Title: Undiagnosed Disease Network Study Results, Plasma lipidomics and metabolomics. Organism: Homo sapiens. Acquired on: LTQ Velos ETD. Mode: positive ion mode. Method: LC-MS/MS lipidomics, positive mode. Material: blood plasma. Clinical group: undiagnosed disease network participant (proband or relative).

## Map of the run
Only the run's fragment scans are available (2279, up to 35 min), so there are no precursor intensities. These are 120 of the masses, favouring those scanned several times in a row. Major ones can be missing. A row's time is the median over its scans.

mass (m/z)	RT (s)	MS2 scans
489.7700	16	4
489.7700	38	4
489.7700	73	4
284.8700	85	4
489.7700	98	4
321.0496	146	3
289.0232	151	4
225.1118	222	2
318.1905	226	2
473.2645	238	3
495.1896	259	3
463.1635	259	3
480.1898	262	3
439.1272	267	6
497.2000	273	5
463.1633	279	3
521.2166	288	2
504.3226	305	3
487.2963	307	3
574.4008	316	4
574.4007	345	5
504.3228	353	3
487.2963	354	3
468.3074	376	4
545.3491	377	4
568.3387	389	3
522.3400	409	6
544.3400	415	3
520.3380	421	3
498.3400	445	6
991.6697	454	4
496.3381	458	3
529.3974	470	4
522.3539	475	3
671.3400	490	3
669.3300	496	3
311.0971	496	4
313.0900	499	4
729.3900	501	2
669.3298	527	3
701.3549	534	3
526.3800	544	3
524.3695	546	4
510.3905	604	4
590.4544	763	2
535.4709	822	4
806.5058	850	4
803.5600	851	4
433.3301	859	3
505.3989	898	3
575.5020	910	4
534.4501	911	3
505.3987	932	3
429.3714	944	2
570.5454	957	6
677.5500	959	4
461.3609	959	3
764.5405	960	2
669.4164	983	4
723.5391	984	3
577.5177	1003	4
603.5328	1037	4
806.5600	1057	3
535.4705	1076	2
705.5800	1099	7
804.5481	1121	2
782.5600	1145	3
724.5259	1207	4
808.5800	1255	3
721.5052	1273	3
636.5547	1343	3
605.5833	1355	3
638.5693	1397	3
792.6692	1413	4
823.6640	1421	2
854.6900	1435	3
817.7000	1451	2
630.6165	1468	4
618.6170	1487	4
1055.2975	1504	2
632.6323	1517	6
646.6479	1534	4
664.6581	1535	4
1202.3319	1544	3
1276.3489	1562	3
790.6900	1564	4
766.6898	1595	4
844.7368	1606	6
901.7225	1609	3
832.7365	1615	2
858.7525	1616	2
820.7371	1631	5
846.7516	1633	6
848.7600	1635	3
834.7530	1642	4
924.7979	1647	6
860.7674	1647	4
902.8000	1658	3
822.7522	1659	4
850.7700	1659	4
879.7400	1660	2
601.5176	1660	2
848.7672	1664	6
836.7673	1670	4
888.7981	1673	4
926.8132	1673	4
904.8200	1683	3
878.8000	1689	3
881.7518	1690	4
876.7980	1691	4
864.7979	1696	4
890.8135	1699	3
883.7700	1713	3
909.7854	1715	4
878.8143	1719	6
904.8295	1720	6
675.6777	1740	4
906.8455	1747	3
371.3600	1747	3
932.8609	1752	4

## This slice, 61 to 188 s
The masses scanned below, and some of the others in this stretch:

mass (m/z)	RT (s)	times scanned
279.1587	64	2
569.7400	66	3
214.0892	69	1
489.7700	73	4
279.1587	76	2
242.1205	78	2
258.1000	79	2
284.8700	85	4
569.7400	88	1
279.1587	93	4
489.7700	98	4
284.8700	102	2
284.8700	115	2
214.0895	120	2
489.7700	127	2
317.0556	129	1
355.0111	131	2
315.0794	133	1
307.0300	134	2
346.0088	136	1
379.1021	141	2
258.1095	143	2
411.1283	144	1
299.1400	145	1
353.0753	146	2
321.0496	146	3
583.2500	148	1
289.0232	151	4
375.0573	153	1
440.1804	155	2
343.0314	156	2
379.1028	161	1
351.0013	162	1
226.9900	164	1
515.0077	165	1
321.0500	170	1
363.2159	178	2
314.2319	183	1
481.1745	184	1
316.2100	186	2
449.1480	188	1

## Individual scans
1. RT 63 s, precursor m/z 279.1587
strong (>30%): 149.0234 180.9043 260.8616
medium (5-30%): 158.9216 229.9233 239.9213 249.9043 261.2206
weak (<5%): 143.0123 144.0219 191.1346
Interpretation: The ion is C16H23O4+. A better scan would help confirm this.

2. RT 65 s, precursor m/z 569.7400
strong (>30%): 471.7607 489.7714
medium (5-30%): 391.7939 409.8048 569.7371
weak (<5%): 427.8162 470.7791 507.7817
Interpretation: Reads as inorganic or metal-containing ion.

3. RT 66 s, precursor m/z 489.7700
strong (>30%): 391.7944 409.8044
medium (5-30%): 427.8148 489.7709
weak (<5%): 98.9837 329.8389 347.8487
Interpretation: Reads as inorganic or metal-containing ion.

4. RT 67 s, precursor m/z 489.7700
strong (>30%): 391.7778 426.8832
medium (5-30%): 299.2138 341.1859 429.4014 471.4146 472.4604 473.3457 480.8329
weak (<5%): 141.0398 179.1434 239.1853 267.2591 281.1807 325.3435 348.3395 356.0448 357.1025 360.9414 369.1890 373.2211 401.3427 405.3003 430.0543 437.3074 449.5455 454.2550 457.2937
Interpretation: Reads as inorganic or metal-containing ion. A better scan would help confirm this.

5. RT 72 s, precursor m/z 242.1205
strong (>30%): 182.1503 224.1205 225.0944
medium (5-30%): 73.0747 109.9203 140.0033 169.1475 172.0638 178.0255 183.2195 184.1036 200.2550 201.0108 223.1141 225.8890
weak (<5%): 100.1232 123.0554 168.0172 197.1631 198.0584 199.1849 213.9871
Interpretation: Tentative composition C12H20NO2S+. A better scan would help confirm this. Some main peaks are unassigned, so the spectrum may be mixed.

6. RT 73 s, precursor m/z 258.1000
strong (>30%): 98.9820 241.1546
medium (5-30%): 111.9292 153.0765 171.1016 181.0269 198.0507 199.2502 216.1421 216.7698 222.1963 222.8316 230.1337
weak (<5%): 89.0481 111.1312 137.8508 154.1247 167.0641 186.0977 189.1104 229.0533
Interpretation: By mass alone: 153.0765 C6H9N4O+. Formula: undetermined. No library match.

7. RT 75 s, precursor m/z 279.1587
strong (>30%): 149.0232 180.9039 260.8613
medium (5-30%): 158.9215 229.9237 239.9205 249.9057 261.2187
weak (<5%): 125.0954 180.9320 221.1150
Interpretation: The ion is C16H23O4+. A better scan would help confirm this.

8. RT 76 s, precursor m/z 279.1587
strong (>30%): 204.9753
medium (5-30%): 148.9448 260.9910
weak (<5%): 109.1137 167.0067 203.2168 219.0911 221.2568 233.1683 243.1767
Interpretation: Tentative composition C16H23O4+. A better scan would help confirm this. Some main peaks are unassigned, so the spectrum may be mixed.

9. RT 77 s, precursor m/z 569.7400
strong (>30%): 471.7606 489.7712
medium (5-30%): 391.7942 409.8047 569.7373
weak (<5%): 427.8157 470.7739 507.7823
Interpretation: Reads as inorganic or metal-containing ion.

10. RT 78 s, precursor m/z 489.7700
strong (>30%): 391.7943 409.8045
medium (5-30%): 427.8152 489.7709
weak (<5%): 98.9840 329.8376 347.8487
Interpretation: Reads as inorganic or metal-containing ion.

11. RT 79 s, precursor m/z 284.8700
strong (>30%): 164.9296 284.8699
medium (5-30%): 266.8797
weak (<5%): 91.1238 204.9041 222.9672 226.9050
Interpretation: Reads as inorganic or metal-containing ion.

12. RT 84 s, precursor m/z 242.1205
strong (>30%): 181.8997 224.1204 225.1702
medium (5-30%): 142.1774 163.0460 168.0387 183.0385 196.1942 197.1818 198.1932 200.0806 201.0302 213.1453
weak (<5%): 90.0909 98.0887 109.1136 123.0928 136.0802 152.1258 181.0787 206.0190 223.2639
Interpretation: Tentative composition C12H20NO2S+. A better scan would help confirm this. Some main peaks are unassigned, so the spectrum may be mixed.

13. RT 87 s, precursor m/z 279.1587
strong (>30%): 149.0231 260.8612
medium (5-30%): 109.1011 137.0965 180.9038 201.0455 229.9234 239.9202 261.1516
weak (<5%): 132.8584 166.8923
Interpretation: C16H23O4+; most likely C16H22O4 as [M+H]+. No structure assigned.

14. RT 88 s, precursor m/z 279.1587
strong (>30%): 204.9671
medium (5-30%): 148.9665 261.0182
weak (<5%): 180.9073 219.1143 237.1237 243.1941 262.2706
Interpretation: Tentative composition C16H23O4+. A better scan would help confirm this. Some main peaks are unassigned, so the spectrum may be mixed.

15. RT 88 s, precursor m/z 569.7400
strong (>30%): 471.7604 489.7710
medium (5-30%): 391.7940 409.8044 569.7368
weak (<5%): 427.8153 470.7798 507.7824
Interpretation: Reads as inorganic or metal-containing ion.

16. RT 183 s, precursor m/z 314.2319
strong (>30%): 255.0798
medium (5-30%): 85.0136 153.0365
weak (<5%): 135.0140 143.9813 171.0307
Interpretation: Tentative composition C17H32NO4+. A better scan would help confirm this. Some main peaks are unassigned, so the spectrum may be mixed.

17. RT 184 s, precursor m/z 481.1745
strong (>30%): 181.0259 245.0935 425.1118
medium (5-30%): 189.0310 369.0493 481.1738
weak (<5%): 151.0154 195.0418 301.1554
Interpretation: Neutral losses: C4H8 to 425.1118. Ranked ion formulas (unconfirmed): C20H35O9P2+, score 0.17. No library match.

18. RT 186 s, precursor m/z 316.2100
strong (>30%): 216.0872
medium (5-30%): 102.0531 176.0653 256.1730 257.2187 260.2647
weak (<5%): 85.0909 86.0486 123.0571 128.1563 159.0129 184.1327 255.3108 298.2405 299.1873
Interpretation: C16H30NO5+; most likely C16H29NO5 as [M+H]+. No structure assigned. A better scan would help confirm this.
Peak formulas, by exact mass: 184.1327 C10H18NO2+; 216.0872 C9H14NO5+
Structure candidates for C16H29NO5 [M+H]+, most likely first: 0.26 COC(=O)CCC(=O)OCCN1C(C)(C)CC(O)CC1(C)C; 0.12 C=C(CC(=O)OC)OOCCN1C(C)(C)CC(O)CC1(C)C; 0.62 none of these

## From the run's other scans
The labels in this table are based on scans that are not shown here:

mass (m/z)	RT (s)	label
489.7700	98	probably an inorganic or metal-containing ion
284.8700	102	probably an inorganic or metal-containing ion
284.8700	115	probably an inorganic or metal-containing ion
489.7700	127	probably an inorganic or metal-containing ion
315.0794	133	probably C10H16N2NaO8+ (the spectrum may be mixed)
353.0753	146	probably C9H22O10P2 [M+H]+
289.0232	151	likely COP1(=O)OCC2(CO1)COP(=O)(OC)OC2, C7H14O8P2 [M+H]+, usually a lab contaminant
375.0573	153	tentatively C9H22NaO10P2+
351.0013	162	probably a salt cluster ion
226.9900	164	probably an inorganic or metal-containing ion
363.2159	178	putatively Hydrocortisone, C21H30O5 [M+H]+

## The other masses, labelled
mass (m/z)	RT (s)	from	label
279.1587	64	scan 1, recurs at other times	probably C16H23O4+ (perhaps background, or a peak's tail)
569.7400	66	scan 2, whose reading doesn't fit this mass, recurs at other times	unknown (perhaps background, or a peak's tail)
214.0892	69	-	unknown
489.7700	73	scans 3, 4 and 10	probably an inorganic or metal-containing ion
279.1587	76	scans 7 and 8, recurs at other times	probably C16H23O4+ (perhaps background, or a peak's tail)
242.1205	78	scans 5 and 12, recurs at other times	tentatively C12H20NO2S+ (the spectrum may be mixed) (perhaps background, or a peak's tail)
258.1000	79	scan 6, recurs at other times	unknown (perhaps background, or a peak's tail)
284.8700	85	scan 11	probably an inorganic or metal-containing ion
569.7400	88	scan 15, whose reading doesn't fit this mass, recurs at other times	unknown (perhaps background, or a peak's tail)
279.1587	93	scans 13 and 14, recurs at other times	probably C16H22O4 [M+H]+ (perhaps background, or a peak's tail)
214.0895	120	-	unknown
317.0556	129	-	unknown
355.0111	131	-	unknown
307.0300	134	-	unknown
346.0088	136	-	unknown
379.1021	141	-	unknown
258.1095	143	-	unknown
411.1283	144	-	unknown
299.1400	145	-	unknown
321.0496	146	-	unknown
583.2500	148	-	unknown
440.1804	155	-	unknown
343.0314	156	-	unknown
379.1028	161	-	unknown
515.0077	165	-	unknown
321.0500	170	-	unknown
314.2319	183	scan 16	tentatively C17H32NO4+ (the spectrum may be mixed)
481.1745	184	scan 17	unknown
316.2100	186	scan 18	probably C16H29NO5 [M+H]+
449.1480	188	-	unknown